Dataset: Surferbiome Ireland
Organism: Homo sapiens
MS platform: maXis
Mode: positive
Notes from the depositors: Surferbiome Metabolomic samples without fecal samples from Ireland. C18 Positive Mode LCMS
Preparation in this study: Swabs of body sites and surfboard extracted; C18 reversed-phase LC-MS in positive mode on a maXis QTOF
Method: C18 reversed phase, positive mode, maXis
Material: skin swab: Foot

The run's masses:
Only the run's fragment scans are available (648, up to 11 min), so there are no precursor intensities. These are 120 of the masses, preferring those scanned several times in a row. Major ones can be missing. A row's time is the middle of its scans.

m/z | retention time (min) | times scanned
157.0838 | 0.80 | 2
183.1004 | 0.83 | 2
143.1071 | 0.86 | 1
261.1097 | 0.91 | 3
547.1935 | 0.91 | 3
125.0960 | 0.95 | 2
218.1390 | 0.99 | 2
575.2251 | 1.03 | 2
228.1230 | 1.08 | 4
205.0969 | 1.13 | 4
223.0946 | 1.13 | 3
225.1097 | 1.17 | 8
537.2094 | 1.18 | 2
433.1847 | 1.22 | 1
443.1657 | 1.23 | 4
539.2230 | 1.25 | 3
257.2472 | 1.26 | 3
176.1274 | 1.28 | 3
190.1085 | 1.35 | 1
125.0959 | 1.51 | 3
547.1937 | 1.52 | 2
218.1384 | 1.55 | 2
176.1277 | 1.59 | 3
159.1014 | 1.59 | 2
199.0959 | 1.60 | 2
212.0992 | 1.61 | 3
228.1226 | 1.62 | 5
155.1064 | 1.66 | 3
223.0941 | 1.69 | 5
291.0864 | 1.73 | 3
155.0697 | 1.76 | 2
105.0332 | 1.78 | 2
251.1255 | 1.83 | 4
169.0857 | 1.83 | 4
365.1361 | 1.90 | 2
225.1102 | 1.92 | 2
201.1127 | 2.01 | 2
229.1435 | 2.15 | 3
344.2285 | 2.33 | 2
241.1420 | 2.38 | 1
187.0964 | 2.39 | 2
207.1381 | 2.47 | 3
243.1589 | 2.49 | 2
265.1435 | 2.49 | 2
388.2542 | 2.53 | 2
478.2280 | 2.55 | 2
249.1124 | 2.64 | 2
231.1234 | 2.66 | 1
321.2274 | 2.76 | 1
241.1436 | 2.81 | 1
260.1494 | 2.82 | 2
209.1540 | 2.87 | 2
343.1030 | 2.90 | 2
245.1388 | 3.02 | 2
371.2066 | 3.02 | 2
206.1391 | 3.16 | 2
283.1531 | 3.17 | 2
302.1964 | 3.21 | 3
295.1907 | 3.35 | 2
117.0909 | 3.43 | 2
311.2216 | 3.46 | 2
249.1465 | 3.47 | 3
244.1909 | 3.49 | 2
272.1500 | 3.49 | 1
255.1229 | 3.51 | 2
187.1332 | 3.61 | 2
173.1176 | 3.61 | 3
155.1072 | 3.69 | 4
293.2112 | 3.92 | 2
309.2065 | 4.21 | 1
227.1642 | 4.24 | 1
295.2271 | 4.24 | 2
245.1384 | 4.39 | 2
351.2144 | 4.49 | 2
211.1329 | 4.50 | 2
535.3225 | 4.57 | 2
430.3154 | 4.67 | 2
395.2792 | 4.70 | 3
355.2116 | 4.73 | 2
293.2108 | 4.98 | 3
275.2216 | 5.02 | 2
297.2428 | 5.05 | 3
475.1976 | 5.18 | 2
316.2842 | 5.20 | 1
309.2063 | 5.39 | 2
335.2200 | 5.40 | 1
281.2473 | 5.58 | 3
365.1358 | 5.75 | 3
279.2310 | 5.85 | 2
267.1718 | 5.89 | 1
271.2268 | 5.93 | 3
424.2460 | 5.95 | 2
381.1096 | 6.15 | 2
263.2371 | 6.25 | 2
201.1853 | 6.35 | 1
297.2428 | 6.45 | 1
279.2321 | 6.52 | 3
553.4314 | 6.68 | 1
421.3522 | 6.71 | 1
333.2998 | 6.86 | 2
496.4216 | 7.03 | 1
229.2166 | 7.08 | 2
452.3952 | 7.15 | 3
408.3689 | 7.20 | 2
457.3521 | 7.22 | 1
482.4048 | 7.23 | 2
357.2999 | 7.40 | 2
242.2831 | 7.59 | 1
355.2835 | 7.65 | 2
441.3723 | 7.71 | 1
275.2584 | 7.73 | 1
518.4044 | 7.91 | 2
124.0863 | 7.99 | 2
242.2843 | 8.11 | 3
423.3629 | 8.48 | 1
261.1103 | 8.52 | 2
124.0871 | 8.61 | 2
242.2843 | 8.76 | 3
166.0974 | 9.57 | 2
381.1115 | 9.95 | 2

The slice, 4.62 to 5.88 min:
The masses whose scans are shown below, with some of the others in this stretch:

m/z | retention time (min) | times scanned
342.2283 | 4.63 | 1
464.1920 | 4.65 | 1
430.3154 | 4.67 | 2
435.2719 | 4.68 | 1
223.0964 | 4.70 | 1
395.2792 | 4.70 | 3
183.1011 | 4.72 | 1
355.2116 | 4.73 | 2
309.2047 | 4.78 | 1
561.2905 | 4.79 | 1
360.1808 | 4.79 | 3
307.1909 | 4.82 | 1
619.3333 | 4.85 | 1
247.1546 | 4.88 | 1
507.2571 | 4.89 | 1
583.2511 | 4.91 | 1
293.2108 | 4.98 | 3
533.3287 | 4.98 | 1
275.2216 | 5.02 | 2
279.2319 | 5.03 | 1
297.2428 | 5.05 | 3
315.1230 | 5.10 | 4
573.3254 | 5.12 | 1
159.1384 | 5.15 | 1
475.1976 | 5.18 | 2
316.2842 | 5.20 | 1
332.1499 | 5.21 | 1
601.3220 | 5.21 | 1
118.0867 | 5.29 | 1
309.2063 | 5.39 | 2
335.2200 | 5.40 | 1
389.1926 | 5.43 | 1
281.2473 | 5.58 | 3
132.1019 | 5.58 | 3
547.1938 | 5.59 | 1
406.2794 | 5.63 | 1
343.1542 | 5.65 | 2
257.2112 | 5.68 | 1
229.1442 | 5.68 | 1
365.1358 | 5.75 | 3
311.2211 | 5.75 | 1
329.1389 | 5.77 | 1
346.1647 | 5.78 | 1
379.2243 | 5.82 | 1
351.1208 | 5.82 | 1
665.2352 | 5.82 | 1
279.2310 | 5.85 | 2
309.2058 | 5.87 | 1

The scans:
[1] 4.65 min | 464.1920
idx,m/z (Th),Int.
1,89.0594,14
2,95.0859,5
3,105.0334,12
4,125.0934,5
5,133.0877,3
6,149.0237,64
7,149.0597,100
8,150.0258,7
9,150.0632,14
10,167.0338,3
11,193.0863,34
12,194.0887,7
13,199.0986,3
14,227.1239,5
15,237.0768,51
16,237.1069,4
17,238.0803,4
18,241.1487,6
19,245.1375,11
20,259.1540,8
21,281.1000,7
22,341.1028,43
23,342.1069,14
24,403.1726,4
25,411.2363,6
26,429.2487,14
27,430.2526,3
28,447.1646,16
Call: C23H30NO9+; most likely C23H26O9 as [M+NH4]+. No structure assigned.
Peak formulas, by exact mass: 89.0594 C4H9O2+; 95.0859 C7H11+; 105.0334 C7H5O+; 149.0237 C8H5O3+; 149.0597 C9H9O2+; 193.0863 C11H13O3+; 237.0768 C12H13O5+; 245.1375 C12H21O5+; 259.1540 C13H23O5+; 447.1646 C23H27O9+ (loss of NH3)
Candidates for C23H26O9 [M+NH4]+, with the chance of each: O=C(OCCOCCOC(=O)c1ccccc1C(=O)OCCOCCO)c1ccccc1 (in silico) (0.23); something else (0.77)

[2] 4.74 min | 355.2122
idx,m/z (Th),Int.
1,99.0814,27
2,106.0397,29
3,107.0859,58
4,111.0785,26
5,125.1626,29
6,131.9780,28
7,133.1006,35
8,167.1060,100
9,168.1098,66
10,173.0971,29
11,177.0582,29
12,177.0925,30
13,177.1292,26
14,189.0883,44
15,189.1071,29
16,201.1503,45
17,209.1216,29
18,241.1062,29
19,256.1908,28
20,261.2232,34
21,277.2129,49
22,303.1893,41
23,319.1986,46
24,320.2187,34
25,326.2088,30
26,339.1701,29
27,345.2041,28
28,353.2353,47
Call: Ion formula probably C19H31O6+. A better scan would help confirm this. Much of the strong signal is not assigned to this ion.

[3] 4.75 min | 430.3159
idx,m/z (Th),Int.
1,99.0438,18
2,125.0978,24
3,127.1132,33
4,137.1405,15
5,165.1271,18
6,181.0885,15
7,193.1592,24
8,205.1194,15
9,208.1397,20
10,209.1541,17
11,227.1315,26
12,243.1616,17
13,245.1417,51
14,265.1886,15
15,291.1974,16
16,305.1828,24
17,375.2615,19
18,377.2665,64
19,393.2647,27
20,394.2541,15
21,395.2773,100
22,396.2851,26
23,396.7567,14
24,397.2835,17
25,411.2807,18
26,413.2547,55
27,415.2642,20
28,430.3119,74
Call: Neutral losses: H2O + NH3 to 395.2773.

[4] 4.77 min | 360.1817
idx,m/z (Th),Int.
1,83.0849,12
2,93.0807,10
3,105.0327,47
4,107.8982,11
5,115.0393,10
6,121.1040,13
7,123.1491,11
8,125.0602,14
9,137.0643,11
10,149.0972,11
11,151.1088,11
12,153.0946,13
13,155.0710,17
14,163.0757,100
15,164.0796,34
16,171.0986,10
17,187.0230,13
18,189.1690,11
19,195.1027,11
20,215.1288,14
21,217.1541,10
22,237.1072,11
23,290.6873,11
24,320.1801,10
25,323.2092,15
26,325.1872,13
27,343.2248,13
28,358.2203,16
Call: Ion formula probably C20H26NO5+.

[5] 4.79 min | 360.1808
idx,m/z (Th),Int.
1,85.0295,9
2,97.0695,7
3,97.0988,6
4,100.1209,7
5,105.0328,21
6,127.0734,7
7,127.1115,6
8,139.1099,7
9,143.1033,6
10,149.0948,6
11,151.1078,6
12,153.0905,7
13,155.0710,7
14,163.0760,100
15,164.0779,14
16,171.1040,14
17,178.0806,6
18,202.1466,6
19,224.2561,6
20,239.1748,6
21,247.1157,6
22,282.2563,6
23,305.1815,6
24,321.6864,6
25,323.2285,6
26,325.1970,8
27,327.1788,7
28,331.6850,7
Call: Ion formula probably C20H26NO5+.
Peak formulas, by exact mass: 105.0328 C7H5O+; 127.1115 C8H15O+; 153.0905 C9H13O2+; 155.0710 C8H11O3+; 163.0760 C10H11O2+; 171.1040 C12H13N+•

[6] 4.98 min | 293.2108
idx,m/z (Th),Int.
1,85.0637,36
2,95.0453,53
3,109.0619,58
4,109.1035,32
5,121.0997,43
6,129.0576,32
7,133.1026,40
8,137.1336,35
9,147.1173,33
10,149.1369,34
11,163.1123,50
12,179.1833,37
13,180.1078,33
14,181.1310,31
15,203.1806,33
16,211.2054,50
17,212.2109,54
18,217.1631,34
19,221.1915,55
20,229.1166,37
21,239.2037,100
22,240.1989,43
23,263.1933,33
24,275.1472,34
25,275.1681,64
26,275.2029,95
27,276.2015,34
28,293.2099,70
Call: The ion is C18H29O3+. A better scan would help confirm this. Much of the strong signal is not assigned to this ion.

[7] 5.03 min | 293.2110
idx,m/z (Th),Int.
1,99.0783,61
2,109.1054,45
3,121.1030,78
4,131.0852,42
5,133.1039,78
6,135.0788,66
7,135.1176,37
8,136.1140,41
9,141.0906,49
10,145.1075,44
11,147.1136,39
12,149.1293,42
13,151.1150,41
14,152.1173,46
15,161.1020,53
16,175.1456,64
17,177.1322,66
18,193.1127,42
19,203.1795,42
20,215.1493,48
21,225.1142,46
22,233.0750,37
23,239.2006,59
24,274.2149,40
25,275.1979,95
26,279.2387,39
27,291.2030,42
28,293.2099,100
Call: Ion formula probably C18H29O3+. Much of the strong signal is not assigned to this ion.

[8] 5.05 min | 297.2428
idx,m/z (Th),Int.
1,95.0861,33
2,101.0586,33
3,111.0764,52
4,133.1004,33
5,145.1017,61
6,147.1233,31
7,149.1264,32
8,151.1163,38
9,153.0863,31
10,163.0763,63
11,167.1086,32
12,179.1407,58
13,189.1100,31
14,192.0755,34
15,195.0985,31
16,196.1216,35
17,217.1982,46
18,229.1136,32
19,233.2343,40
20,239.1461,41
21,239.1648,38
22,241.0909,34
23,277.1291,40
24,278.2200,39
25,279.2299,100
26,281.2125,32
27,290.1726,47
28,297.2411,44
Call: The ion is C18H33O3+. Much of the strong signal is not assigned to this ion.

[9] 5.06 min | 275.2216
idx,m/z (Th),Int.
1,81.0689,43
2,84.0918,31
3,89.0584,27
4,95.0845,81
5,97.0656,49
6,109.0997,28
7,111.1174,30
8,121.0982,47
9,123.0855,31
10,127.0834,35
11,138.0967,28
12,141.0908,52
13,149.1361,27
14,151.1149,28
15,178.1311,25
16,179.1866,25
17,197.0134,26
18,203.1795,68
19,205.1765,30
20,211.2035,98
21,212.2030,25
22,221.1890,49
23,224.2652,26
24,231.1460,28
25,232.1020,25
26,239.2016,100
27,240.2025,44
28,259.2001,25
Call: Ion formula probably C15H31O4+. Much of the strong signal is not assigned to this ion.

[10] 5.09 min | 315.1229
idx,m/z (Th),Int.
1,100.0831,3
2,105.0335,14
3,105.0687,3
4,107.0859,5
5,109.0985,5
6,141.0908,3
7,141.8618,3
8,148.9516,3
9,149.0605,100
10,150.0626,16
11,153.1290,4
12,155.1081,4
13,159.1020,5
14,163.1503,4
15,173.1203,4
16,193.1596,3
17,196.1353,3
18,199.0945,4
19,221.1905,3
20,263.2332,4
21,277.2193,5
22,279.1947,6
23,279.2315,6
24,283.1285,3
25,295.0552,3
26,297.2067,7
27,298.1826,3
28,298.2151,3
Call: C18H19O5+; most likely C18H18O5 as [M+H]+. No structure assigned.
Peak formulas, by exact mass: 105.0335 C7H5O+; 107.0859 C8H11+; 149.0605 C9H9O2+
Candidates for C18H18O5 [M+H]+, with the chance of each: Diethylene glycol dibenzoate, O=C(OCCOCCOC(=O)c1ccccc1)c1ccccc1 (0.40); something else (0.60)

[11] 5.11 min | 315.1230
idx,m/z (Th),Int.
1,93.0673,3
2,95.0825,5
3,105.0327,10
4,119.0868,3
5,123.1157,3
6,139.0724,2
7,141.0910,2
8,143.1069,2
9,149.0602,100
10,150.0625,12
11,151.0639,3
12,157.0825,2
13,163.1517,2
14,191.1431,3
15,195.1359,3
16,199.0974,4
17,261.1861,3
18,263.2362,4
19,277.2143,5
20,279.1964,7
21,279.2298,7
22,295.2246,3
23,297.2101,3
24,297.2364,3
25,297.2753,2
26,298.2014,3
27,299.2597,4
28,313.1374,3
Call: C18H19O5+; most likely C18H18O5 as [M+H]+. No structure assigned.
Peak formulas, by exact mass: 105.0327 C7H5O+; 149.0602 C9H9O2+
Candidates for C18H18O5 [M+H]+, with the chance of each: Diethylene glycol dibenzoate, O=C(OCCOCCOC(=O)c1ccccc1)c1ccccc1 (0.31); something else (0.69)

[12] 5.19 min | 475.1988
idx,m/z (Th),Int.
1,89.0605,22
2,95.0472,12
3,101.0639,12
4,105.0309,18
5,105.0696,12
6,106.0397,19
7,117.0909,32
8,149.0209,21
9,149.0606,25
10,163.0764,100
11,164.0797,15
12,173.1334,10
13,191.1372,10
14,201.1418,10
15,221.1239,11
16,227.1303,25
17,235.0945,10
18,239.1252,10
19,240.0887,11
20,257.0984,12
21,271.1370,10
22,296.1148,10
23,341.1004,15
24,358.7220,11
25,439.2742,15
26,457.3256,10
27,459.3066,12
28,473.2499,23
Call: Low-mass fragments fit 173.1334 C13H17+, 106.0397 C5H4N3+, 105.0696 C8H9+, 89.0605 C4H9O2+. Commonly read as 89.0605 (polyethylene glycol unit), though other structures fit.

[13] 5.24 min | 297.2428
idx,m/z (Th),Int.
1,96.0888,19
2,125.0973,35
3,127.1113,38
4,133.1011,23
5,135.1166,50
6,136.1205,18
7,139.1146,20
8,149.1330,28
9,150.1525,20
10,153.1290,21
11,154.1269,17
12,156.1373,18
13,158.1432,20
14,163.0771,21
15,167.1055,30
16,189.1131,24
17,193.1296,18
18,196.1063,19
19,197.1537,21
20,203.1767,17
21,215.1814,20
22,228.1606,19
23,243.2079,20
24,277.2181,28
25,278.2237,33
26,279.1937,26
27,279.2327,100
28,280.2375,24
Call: The ion is C18H33O3+. A better scan would help confirm this.

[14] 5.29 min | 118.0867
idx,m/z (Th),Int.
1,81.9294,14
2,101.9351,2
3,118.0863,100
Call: Ion formula probably C5H12NO2+. A better scan would help confirm this.

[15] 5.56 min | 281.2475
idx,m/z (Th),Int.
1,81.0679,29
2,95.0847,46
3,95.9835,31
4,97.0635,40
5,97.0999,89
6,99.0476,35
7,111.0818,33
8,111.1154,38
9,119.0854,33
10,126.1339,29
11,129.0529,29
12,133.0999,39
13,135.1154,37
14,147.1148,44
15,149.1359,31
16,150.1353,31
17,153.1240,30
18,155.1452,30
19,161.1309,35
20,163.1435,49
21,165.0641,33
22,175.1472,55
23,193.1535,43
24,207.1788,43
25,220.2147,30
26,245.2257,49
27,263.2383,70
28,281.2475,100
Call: Ion formula probably C18H33O2+. A better scan would help confirm this. Much of the strong signal is not assigned to this ion.

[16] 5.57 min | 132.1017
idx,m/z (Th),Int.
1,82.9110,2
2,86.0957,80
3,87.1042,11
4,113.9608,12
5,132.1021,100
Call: Tentatively Leucine, CC(C)CC(N)C(=O)O or a related isomer (C6H13NO2, [M+H]+).
Peak formulas, by exact mass: 86.0957 C5H12N+ (loss of CH2O2); 132.1021 C6H14NO2+ precursor

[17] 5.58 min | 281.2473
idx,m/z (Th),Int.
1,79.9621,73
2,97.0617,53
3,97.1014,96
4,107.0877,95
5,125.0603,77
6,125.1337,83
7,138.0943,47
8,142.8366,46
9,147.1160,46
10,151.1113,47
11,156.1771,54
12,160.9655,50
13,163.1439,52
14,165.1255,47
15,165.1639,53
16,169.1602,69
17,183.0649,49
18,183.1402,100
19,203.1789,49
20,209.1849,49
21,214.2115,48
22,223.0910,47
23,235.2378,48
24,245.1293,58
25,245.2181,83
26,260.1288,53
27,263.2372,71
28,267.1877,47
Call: Ion formula probably C18H33O2+. Much of the strong signal is not assigned to this ion.

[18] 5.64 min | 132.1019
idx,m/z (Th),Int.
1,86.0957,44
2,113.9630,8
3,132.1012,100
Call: C6H14NO2+; most likely C6H13NO2 as [M+H]+. No structure assigned.
Peak formulas, by exact mass: 86.0957 C5H12N+ (loss of CH2O2); 132.1012 C6H14NO2+ precursor
Candidates for C6H13NO2 [M+H]+, with the chance of each: Leucine, CC(C)CC(N)C(=O)O (0.07); Isoleucine, CCC(C)C(N)C(=O)O (0.05); something else (0.88)

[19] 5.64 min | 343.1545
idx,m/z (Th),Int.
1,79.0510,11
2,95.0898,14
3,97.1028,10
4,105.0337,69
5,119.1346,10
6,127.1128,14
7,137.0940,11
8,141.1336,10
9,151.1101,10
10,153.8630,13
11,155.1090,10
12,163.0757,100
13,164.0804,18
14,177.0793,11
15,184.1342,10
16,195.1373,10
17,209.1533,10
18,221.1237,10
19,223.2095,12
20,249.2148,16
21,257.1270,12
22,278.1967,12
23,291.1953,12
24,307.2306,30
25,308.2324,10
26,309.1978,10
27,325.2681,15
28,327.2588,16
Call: Tentatively Di(propylene glycol) dibenzoate, CC(COCC(C)OC(=O)c1ccccc1)OC(=O)c1ccccc1 or a related isomer (C20H22O5, [M+H]+). Much of the strong signal is not assigned to this ion.

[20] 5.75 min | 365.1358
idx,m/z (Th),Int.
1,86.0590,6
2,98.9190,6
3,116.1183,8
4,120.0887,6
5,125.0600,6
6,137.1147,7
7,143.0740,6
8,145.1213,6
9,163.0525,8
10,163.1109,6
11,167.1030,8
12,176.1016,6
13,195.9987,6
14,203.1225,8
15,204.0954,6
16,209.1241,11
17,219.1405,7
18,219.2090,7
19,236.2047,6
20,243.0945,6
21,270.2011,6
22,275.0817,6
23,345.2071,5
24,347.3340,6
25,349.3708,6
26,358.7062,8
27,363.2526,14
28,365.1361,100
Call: The ion is C20H22NaO5+. Another ion of the same compound would help confirm this.

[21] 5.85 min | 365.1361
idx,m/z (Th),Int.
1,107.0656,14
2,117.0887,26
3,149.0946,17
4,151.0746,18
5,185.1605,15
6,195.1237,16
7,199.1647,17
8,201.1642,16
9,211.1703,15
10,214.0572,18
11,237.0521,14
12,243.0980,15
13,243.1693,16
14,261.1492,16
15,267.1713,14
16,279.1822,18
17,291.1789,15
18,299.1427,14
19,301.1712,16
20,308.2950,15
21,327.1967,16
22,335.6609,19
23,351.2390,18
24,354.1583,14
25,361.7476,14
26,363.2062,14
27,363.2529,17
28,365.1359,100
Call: Ion formula probably C20H22NaO5+. Another ion of the same compound would help confirm this. Much of the strong signal is not assigned to this ion.

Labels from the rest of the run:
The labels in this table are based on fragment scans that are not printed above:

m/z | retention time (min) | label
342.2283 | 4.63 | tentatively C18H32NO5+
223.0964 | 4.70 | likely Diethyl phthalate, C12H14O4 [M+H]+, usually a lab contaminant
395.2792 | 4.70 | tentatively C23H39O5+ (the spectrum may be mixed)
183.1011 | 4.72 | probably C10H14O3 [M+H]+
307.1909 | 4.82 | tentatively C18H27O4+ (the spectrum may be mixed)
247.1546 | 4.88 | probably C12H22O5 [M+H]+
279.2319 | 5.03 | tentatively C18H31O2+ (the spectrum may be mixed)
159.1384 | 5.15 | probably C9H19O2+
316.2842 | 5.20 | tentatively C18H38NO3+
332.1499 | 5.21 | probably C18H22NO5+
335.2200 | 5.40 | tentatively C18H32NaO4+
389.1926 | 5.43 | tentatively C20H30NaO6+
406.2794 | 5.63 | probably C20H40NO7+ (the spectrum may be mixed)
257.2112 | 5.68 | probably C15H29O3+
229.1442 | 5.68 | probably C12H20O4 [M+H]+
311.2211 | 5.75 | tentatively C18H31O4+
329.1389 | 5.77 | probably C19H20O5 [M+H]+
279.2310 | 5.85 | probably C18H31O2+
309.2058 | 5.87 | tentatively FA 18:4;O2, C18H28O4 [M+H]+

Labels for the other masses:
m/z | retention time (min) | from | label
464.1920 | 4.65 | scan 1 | probably C23H26O9 [M+NH4]+
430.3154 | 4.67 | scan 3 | unknown
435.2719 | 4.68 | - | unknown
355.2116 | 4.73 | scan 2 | tentatively C19H31O6+ (the spectrum may be mixed)
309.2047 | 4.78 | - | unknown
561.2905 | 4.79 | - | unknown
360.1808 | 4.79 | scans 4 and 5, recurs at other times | tentatively C20H26NO5+ (perhaps background, or a peak's tail)
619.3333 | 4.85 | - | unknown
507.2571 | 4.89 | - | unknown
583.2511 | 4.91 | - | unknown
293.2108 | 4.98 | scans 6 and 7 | probably C18H29O3+ (the spectrum may be mixed)
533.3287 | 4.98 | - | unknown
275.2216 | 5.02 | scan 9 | tentatively C15H31O4+ (the spectrum may be mixed)
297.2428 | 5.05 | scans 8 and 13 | probably C18H33O3+ (the spectrum may be mixed)
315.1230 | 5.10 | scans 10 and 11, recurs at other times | probably C18H18O5 [M+H]+ (perhaps background, or a peak's tail)
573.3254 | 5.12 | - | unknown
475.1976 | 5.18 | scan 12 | unknown
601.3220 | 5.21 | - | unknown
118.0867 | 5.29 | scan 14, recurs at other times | tentatively C5H12NO2+ (perhaps background, or a peak's tail)
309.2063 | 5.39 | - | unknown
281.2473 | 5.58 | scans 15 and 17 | tentatively C18H33O2+ (the spectrum may be mixed)
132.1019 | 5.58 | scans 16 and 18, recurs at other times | tentatively Leucine or an isomer, C6H13NO2 [M+H]+ (perhaps background, or a peak's tail)
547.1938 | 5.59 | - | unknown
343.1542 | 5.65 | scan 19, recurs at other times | tentatively Di(propylene glycol) dibenzoate or an isomer, C20H22O5 [M+H]+ (the spectrum may be mixed), usually a lab contaminant (perhaps background, or a peak's tail)
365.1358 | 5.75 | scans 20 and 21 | probably C20H22NaO5+
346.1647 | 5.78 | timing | probably [M+NH4]+ of the molecule that gives 329.1389 (C19H20O5)
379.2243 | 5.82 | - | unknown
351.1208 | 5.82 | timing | probably [M+Na]+ of the molecule that gives 329.1389 (C19H20O5)
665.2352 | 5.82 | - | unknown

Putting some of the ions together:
- At 5.77 min, 3 masses probably come from one molecule, C19H20O5: 329.1389 [M+H]+, 351.1208 [M+Na]+ and 346.1647 [M+NH4]+.